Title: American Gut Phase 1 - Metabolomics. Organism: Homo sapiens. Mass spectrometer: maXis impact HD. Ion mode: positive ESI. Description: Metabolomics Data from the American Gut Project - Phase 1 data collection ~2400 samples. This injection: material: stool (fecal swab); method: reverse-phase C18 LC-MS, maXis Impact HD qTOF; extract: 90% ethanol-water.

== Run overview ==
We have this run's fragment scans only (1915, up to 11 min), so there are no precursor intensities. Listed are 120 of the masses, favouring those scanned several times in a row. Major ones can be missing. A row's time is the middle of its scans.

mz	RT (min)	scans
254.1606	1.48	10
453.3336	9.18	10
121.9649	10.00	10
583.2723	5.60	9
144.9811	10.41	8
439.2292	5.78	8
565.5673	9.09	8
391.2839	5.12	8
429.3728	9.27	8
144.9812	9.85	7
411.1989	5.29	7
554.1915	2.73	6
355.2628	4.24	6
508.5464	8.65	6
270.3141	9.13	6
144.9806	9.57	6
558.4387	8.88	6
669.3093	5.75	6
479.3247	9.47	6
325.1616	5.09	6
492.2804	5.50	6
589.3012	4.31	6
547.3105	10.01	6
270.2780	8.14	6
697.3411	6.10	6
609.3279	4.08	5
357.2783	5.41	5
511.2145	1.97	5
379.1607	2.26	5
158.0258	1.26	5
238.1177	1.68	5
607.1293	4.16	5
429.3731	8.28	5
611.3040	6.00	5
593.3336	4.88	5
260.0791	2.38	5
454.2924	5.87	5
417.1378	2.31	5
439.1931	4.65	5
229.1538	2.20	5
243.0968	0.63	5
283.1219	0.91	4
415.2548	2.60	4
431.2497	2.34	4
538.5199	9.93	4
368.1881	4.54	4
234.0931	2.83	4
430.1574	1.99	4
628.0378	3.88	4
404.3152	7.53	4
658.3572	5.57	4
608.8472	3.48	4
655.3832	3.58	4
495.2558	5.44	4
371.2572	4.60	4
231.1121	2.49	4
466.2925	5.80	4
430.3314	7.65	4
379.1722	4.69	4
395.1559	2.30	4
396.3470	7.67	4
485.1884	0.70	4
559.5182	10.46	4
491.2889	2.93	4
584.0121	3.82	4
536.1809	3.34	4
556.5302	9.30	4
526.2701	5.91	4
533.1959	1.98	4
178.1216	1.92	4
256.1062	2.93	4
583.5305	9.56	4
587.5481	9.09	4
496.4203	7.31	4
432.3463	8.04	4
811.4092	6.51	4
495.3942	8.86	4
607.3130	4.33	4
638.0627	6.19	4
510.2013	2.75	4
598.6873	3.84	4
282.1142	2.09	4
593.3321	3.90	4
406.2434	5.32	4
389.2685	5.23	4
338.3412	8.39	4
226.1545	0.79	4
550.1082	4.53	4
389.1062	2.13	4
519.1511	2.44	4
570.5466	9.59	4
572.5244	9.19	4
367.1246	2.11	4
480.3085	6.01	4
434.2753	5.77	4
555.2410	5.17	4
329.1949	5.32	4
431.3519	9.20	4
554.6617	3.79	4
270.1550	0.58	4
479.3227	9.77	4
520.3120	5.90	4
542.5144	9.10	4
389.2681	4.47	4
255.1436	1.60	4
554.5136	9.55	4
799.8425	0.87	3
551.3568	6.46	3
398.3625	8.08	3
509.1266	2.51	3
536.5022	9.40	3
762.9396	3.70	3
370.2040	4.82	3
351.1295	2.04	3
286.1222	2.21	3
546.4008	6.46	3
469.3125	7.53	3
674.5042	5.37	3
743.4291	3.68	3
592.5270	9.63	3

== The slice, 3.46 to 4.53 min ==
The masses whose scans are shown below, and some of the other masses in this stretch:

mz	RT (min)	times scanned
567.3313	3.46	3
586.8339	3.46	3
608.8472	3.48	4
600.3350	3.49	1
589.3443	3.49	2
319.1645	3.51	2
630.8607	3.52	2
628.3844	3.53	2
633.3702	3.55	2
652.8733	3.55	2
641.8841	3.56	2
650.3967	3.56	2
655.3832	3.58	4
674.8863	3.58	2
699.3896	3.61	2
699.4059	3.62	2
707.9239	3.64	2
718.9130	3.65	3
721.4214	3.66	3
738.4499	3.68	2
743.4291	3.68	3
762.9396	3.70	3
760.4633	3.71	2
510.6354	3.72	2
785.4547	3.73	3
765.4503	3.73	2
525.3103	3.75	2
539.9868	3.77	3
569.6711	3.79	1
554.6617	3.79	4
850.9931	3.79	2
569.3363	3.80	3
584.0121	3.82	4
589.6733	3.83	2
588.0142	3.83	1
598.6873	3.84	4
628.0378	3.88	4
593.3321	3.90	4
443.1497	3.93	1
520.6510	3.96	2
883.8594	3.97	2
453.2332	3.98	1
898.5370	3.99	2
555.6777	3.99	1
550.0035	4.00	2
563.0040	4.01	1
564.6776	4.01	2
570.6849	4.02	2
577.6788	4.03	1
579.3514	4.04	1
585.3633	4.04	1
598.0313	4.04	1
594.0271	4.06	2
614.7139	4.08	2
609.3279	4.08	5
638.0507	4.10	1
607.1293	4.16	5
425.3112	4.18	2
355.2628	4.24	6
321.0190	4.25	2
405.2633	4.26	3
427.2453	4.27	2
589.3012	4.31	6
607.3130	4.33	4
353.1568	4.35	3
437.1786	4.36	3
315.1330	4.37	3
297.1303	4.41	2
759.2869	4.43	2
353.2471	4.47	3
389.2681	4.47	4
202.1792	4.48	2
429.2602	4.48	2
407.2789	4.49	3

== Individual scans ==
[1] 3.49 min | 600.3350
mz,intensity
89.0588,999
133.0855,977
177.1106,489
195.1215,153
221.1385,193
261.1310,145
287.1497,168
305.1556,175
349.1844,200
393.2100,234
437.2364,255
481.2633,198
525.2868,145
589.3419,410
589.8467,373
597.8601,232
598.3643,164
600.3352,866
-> Low-mass fragments fit 133.0855 C6H13O3+, 89.0588 C4H9O2+. Ranked ion formulas (unconfirmed): C30H50NO11+, score 0.10.

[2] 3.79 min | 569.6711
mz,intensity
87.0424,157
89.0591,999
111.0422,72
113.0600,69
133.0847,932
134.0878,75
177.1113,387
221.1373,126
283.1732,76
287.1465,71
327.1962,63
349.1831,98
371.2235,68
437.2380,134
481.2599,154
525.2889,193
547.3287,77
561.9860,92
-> Low-mass fragments fit 113.0600 C6H9O2+, 89.0591 C4H9O2+.

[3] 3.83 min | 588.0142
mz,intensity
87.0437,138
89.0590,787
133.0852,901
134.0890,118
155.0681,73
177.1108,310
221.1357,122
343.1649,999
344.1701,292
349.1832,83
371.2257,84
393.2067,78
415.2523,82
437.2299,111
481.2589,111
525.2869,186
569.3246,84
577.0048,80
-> Low-mass fragments fit 89.0590 C4H9O2+, 87.0437 C4H7O2+.

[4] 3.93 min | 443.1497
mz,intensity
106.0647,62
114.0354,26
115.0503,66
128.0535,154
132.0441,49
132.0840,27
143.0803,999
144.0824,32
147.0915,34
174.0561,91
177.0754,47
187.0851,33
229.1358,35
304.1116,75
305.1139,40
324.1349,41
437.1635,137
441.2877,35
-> Low-mass fragments fit 143.0803 C6H11N2O2+, 106.0647 C7H8N+.

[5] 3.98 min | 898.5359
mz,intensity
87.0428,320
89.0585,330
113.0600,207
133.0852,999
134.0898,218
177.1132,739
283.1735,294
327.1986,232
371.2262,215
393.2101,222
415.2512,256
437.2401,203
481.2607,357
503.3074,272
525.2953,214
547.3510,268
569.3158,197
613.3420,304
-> Ion formula probably C43H80NO18+.
Annotated peaks:
  m/z 87.0428 C4H7O2+
  m/z 89.0585 C4H9O2+
  m/z 113.0600 C6H9O2+
  m/z 133.0852 C6H13O3+
  m/z 177.1132 C11H15NO+•
  m/z 283.1735 C12H27O7+
  m/z 327.1986 C14H31O8+
  m/z 371.2262 C16H35O9+
  m/z 393.2101 C18H33O9+
  m/z 415.2512 C18H39O10+
  m/z 437.2401 C23H35NO7+•
  m/z 481.2607 C22H41O11+
  m/z 503.3074 C25H45NO9+•
  m/z 569.3158 C26H49O13+
  m/z 613.3420 C28H53O14+

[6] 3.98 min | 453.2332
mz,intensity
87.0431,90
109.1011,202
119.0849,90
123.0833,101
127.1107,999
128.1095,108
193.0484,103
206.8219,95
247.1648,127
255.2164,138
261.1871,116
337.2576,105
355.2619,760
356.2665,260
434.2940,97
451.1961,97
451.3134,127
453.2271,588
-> Low-mass fragments fit 119.0849 C9H11+, 109.1011 C8H13+, 87.0431 C4H7O2+.

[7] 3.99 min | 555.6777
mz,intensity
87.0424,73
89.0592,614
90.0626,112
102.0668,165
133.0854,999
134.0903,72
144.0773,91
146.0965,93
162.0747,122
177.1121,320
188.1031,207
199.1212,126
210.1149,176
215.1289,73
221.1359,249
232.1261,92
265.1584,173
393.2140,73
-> Low-mass fragments fit 146.0965 C10H12N+, 133.0854 C6H13O3+, 89.0592 C4H9O2+.

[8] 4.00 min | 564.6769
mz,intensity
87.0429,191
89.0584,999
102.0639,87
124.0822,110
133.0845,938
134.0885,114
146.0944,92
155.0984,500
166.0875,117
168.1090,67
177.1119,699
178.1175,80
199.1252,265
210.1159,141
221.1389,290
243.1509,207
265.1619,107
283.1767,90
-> Low-mass fragments fit 89.0584 C4H9O2+, 87.0429 C4H7O2+.

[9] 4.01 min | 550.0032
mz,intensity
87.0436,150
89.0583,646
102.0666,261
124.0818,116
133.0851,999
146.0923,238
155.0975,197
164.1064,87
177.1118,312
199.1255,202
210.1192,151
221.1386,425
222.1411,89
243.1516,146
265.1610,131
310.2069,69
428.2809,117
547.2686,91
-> Low-mass fragments fit 164.1064 C10H14NO+, 89.0583 C4H9O2+, 87.0436 C4H7O2+.

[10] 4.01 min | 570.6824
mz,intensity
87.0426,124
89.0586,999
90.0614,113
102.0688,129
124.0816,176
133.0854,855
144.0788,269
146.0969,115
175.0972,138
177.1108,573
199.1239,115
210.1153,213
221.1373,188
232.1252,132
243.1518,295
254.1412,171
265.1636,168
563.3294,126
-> Low-mass fragments fit 89.0586 C4H9O2+, 87.0426 C4H7O2+.

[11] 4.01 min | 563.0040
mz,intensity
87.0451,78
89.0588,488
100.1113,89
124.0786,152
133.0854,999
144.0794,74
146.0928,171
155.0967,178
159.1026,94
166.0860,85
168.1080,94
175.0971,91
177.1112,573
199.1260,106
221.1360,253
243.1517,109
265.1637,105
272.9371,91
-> Low-mass fragments fit 144.0794 C10H10N+, 133.0854 C6H13O3+, 100.1113 C6H14N+, 89.0588 C4H9O2+.

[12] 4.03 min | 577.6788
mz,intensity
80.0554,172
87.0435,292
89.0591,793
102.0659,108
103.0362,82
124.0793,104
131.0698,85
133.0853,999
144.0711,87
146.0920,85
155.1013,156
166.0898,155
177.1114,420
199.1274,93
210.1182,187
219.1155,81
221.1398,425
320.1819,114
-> Low-mass fragments fit 131.0698 C6H11O3+, 89.0591 C4H9O2+, 87.0435 C4H7O2+.

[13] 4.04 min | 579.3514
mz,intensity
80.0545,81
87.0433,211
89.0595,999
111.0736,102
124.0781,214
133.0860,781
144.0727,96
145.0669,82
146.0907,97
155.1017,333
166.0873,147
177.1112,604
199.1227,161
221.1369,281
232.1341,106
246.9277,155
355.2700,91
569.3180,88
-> Ion formula probably C32H51O9+. A better scan would help confirm this.
Annotated peaks:
  m/z 87.0433 C4H7O2+

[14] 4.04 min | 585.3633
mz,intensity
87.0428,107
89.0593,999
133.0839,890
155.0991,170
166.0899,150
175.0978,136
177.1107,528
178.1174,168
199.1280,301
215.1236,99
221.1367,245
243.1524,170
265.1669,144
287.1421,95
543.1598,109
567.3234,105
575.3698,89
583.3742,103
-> Low-mass fragments fit 89.0593 C4H9O2+, 87.0428 C4H7O2+.

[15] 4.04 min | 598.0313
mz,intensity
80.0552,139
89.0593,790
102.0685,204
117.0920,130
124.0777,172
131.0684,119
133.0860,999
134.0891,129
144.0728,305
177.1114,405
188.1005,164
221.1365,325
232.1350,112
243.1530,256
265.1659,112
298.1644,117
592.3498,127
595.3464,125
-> Low-mass fragments fit 133.0860 C6H13O3+, 89.0593 C4H9O2+.

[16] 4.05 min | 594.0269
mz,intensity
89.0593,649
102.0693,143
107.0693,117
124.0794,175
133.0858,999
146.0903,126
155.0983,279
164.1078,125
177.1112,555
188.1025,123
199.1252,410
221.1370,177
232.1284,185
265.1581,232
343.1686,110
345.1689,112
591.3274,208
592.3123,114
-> Low-mass fragments fit 133.0858 C6H13O3+, 107.0693 C4H11O3+, 89.0593 C4H9O2+.

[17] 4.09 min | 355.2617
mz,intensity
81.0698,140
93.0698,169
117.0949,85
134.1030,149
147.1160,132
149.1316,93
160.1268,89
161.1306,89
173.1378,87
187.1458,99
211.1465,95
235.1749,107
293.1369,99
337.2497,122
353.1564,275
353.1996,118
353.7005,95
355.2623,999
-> Ion formula probably C24H35O2+.

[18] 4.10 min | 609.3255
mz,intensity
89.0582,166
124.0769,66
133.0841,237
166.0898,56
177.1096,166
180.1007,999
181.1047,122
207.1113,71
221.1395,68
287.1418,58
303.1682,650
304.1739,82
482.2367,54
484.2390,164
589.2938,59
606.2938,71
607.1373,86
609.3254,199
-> C33H45N4O7+; most likely C33H44N4O7 as [M+H]+. No structure assigned. A better scan would help confirm this.
Annotated peaks:
  m/z 180.1007 C10H14NO2+
  m/z 207.1113 C11H15N2O2+
  m/z 287.1418 C21H19O+
  m/z 303.1682 C17H23N2O3+
  m/z 484.2390 C26H34N3O6+
  m/z 609.3254 C33H45N4O7+ (precursor)

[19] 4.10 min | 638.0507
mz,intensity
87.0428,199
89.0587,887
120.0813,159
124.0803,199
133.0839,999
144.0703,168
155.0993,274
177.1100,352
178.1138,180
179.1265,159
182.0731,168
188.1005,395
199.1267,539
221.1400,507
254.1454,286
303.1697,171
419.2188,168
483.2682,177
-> Low-mass fragments fit 89.0587 C4H9O2+, 87.0428 C4H7O2+.

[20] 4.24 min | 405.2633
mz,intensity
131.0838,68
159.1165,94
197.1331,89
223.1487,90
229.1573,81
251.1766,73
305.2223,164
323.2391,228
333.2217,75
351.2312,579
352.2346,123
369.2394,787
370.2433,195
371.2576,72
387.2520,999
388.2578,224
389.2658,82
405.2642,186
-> Level 3: C24H36O5 | [M+H]+ | 3a-7,12-diketo-cholanic-acid or isomer | CC(CCC(=O)O)C1CCC2C3C(=O)CC4CC(O)CCC4(C)C3CC(=O)C12C The isomer CC(CCC(=O)O)C1CCC2C3C(=O)C(=O)C4CC(O)CCC4(C)C3CCC12C fits about as well.
Annotated peaks:
  m/z 351.2312 C24H31O2+ (3 H2O lost)
  m/z 369.2394 C24H33O3+ (2 H2O lost)
  m/z 387.2520 C24H35O4+ (H2O lost)
  m/z 405.2642 C24H37O5+ (precursor)

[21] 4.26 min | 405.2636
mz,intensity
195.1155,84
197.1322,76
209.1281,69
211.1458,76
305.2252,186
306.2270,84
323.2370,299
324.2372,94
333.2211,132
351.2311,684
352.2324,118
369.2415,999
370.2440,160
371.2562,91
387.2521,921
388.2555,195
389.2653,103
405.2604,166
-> Neutral formula C24H36O5 ([M+H]+); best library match 3a-7,12-diketo-cholanic-acid, SMILES C1C(O)CCC2(C)C1CC(=O)C1C2CC(=O)C2(C)C(C(C)CCC(=O)O)CCC12.
Annotated peaks:
  m/z 195.1155 C15H15+
  m/z 197.1322 C15H17+
  m/z 211.1458 C16H19+
  m/z 305.2252 C23H29+
  m/z 323.2370 C23H31O+
  m/z 333.2211 C24H29O+
  m/z 351.2311 C24H31O2+ (3 H2O lost)
  m/z 369.2415 C24H33O3+ (2 H2O lost)
  m/z 387.2521 C24H35O4+ (H2O lost)
  m/z 405.2604 C24H37O5+ (precursor)

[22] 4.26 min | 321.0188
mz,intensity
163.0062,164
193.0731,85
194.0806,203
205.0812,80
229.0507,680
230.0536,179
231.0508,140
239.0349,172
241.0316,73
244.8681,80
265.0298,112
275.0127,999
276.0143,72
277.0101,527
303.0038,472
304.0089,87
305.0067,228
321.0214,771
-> Mass differences fit CH2O2 to 275.0127.

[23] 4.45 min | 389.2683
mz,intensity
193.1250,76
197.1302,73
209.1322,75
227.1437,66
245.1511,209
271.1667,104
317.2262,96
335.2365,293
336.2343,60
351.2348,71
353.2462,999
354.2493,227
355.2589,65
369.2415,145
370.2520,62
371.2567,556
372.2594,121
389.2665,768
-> Ion formula C24H37O4+; adduct and structure open.
Annotated peaks:
  m/z 197.1302 C15H17+
  m/z 209.1322 C16H17+
  m/z 245.1511 C16H21O2+
  m/z 271.1667 C18H23O2+
  m/z 317.2262 C24H29+
  m/z 335.2365 C24H31O+ (3 H2O lost)
  m/z 353.2462 C24H33O2+ (2 H2O lost)
  m/z 371.2567 C24H35O3+ (H2O lost)
  m/z 389.2665 C24H37O4+ (precursor)

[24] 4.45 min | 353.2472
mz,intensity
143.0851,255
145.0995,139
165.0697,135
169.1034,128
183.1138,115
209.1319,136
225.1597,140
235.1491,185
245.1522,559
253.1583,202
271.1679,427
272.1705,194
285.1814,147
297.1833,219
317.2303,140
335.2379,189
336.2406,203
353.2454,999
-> Ion formula C24H33O2+; adduct and structure open. Likely class: Steroids and steroid derivatives. May be an in-source fragment.
Annotated peaks:
  m/z 143.0851 C11H11+
  m/z 145.0995 C11H13+
  m/z 165.0697 C13H9+
  m/z 209.1319 C16H17+
  m/z 245.1522 C16H21O2+
  m/z 253.1583 C18H21O+
  m/z 271.1679 C18H23O2+ (C6H10 lost)
  m/z 285.1814 C19H25O2+ (C5H8 lost)
  m/z 297.1833 C20H25O2+ (C4H8 lost)
  m/z 336.2406 C24H32O+•
  m/z 353.2454 C24H33O2+ (precursor)

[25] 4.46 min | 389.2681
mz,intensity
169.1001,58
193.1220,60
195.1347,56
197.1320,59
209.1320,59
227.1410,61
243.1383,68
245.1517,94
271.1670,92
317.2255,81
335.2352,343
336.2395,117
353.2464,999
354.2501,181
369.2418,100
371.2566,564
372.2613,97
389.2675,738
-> Ion formula C24H37O4+; adduct and structure open.
Annotated peaks:
  m/z 169.1001 C13H13+
  m/z 193.1220 C12H17O2+
  m/z 197.1320 C15H17+
  m/z 209.1320 C16H17+
  m/z 227.1410 C16H19O+
  m/z 245.1517 C16H21O2+
  m/z 271.1670 C18H23O2+
  m/z 317.2255 C24H29+
  m/z 335.2352 C24H31O+ (3 H2O lost)
  m/z 353.2464 C24H33O2+ (2 H2O lost)
  m/z 371.2566 C24H35O3+ (H2O lost)
  m/z 389.2675 C24H37O4+ (precursor)

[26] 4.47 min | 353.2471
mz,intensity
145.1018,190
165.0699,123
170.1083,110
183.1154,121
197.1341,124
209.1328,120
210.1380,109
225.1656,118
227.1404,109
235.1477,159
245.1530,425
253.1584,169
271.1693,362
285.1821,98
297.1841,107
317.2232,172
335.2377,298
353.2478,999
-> Ion formula C24H33O2+; adduct and structure open. May be an in-source fragment.
Annotated peaks:
  m/z 165.0699 C13H9+
  m/z 170.1083 C13H14+•
  m/z 183.1154 C14H15+
  m/z 210.1380 C16H18+•
  m/z 227.1404 C16H19O+
  m/z 235.1477 C18H19+
  m/z 245.1530 C16H21O2+
  m/z 253.1584 C18H21O+
  m/z 271.1693 C18H23O2+ (C6H10 lost)
  m/z 285.1821 C19H25O2+ (C5H8 lost)
  m/z 297.1841 C20H25O2+ (C4H8 lost)
  m/z 317.2232 C24H29+ (2 H2O lost)
  m/z 353.2478 C24H33O2+ (precursor)

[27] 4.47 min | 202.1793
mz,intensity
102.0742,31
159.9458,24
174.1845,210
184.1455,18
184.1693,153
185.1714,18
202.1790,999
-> C11H24NO2+; most likely C11H23NO2 as [M+H]+. No structure assigned.
Annotated peaks:
  m/z 174.1845 C10H24NO+ (CO lost)
  m/z 184.1693 C11H22NO+ (H2O lost)
  m/z 202.1790 C11H24NO2+ (precursor)
Structure candidates for C11H23NO2 [M+H]+, most likely first:
  CCCCCCCCN(C=O)CCO (in silico), p=0.18
  other, p=0.82

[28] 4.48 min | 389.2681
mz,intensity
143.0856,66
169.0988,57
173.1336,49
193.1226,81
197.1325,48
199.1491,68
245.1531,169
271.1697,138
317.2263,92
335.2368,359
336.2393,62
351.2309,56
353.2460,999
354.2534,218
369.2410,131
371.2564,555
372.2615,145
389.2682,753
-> Ion formula C24H37O4+; adduct and structure open.
Annotated peaks:
  m/z 143.0856 C11H11+
  m/z 197.1325 C15H17+
  m/z 245.1531 C16H21O2+
  m/z 317.2263 C24H29+
  m/z 335.2368 C24H31O+ (3 H2O lost)
  m/z 353.2460 C24H33O2+ (2 H2O lost)
  m/z 354.2534 C24H34O2+•
  m/z 371.2564 C24H35O3+ (H2O lost)
  m/z 389.2682 C24H37O4+ (precursor)

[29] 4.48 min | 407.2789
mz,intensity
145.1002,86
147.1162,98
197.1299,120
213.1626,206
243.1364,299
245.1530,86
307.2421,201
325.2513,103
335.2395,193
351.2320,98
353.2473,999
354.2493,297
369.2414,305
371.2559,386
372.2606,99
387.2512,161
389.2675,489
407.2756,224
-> Tentative: 3-alpha-7-beta-12-keto (C24H38O5, [M+H]+), CC12CCC(O)CC1CC(O)C1C2CC(=O)C2(C)C(C(C)CCC(=O)O)CCC12, or a close isomer.
Annotated peaks:
  m/z 145.1002 C11H13+
  m/z 147.1162 C11H15+
  m/z 213.1626 C16H21+
  m/z 245.1530 C16H21O2+
  m/z 307.2421 C23H31+
  m/z 325.2513 C23H33O+
  m/z 353.2473 C24H33O2+ (3 H2O lost)
  m/z 371.2559 C24H35O3+ (2 H2O lost)
  m/z 389.2675 C24H37O4+ (H2O lost)
  m/z 407.2756 C24H39O5+ (precursor)

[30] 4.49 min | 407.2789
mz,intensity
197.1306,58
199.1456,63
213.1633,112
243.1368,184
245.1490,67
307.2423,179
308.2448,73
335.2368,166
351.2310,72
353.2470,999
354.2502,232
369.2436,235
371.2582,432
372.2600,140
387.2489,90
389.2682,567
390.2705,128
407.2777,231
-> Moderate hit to 3-alpha-7-beta-12-keto, CC(CCC(=O)O)C1CCC2C3C(O)CC4CC(O)CCC4(C)C3CC(=O)C12C; C24H38O5 as [M+H]+. The formula is firmer than the structure.
Annotated peaks:
  m/z 197.1306 C15H17+
  m/z 199.1456 C15H19+
  m/z 213.1633 C16H21+
  m/z 335.2368 C24H31O+
  m/z 353.2470 C24H33O2+ (3 H2O lost)
  m/z 371.2582 C24H35O3+ (2 H2O lost)
  m/z 389.2682 C24H37O4+ (H2O lost)
  m/z 407.2777 C24H39O5+ (precursor)

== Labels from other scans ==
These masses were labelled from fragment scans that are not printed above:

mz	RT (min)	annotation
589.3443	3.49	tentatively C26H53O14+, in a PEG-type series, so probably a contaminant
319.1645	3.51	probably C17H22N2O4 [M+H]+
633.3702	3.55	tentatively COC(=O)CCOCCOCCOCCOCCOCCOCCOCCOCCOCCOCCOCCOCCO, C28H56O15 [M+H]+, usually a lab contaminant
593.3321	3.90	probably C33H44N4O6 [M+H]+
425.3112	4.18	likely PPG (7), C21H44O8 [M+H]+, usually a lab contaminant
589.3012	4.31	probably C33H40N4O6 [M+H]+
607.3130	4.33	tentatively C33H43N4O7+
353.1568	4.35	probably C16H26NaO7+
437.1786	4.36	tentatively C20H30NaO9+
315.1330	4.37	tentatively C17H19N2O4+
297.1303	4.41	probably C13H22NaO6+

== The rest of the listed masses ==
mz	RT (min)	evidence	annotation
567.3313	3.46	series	likely an ethoxylated polymer, one of a series with steps of C2H4O
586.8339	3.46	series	likely an ethoxylated polymer, one of a series with steps of C2H4O
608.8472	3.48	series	likely an ethoxylated polymer, one of a series with steps of C2H4O
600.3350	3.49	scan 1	unknown
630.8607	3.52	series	likely an ethoxylated polymer, one of a series with steps of C2H4O
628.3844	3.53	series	likely an ethoxylated polymer, one of a series with steps of C2H4O
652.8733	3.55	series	likely an ethoxylated polymer, one of a series with steps of C2H4O
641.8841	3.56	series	likely an ethoxylated polymer, one of a series with steps of C2H4O
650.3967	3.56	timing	probably [M+NH4]+ of the molecule that gives 633.3702 (C28H56O15), usually a lab contaminant
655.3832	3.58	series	likely an ethoxylated polymer, one of a series with steps of C2H4O
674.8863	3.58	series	likely an ethoxylated polymer, one of a series with steps of C2H4O
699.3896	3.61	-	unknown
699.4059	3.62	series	likely an ethoxylated polymer, one of a series with steps of C2H4O
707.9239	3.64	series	likely an ethoxylated polymer, one of a series with steps of C2H4O
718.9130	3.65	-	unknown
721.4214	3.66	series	likely an ethoxylated polymer, one of a series with steps of C2H4O
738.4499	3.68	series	likely an ethoxylated polymer, one of a series with steps of C2H4O
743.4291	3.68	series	likely an ethoxylated polymer, one of a series with steps of C2H4O
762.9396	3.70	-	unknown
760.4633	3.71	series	likely an ethoxylated polymer, one of a series with steps of C2H4O
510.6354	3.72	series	likely an ethoxylated polymer, one of a series with steps of C2H4O
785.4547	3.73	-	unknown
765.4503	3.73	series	likely an ethoxylated polymer, one of a series with steps of C2H4O
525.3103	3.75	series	likely an ethoxylated polymer, one of a series with steps of C2H4O
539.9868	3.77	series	likely an ethoxylated polymer, one of a series with steps of C2H4O
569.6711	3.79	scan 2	unknown
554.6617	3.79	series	likely an ethoxylated polymer, one of a series with steps of C2H4O
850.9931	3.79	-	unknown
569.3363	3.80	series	likely an ethoxylated polymer, one of a series with steps of C2H4O
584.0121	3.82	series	likely an ethoxylated polymer, one of a series with steps of C2H4O
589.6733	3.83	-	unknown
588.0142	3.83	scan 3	unknown
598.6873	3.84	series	likely an ethoxylated polymer, one of a series with steps of C2H4O
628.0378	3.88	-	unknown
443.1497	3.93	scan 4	unknown
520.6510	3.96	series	likely an ethoxylated polymer, one of a series with steps of C2H4O
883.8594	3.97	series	likely an ethoxylated polymer, one of a series with steps of C2H4O
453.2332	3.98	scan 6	unknown
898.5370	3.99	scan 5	tentatively C43H80NO18+, in a PEG-type series, so probably a contaminant
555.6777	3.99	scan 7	unknown
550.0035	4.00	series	likely an ethoxylated polymer, one of a series with steps of C2H4O
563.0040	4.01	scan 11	unknown
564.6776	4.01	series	likely an ethoxylated polymer, one of a series with steps of C2H4O
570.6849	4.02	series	likely an ethoxylated polymer, one of a series with steps of C2H4O
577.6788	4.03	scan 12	unknown
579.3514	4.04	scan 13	tentatively C32H51O9+, in a PEG-type series, so probably a contaminant
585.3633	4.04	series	likely an ethoxylated polymer, one of a series with steps of C2H4O
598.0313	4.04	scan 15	unknown
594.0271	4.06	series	likely an ethoxylated polymer, one of a series with steps of C2H4O
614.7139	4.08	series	likely an ethoxylated polymer, one of a series with steps of C2H4O
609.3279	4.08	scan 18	probably C33H44N4O7 [M+H]+
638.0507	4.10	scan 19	unknown
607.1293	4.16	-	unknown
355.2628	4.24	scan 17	tentatively C24H35O2+
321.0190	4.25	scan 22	unknown
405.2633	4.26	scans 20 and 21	putatively 3a-7,12-diketo-cholanic-acid, C24H36O5 [M+H]+
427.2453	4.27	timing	probably [M+Na]+ of the molecule that gives 405.2633 (putatively 3a-7,12-diketo-cholanic-acid)
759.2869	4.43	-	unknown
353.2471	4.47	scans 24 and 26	C24H33O2+
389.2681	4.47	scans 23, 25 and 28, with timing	probably [M+H-H2O]+ of the molecule that gives 407.2789 (tentatively 3-alpha-7-beta-12-keto or an isomer)
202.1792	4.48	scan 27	probably C11H23NO2 [M+H]+
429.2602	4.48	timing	probably [M+Na]+ of the molecule that gives 407.2789 (tentatively 3-alpha-7-beta-12-keto or an isomer)
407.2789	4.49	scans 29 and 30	tentatively 3-alpha-7-beta-12-keto or an isomer, C24H38O5 [M+H]+

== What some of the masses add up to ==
- At 3.55 min, 2 masses probably come from one molecule, tentatively COC(=O)CCOCCOCCOCCOCCOCCOCCOCCOCCOCCOCCOCCOCCO (C28H56O15), usually a lab contaminant: 633.3702 [M+H]+ and 650.3967 [M+NH4]+.
- At 4.26 min, 2 masses probably come from one molecule, putatively 3a-7,12-diketo-cholanic-acid (C24H36O5): 405.2633 [M+H]+ and 427.2453 [M+Na]+.
- At 4.49 min, 3 masses probably come from one molecule, tentatively 3-alpha-7-beta-12-keto or an isomer (C24H38O5): 407.2789 [M+H]+, 429.2602 [M+Na]+ and 389.2681 [M+H-H2O]+.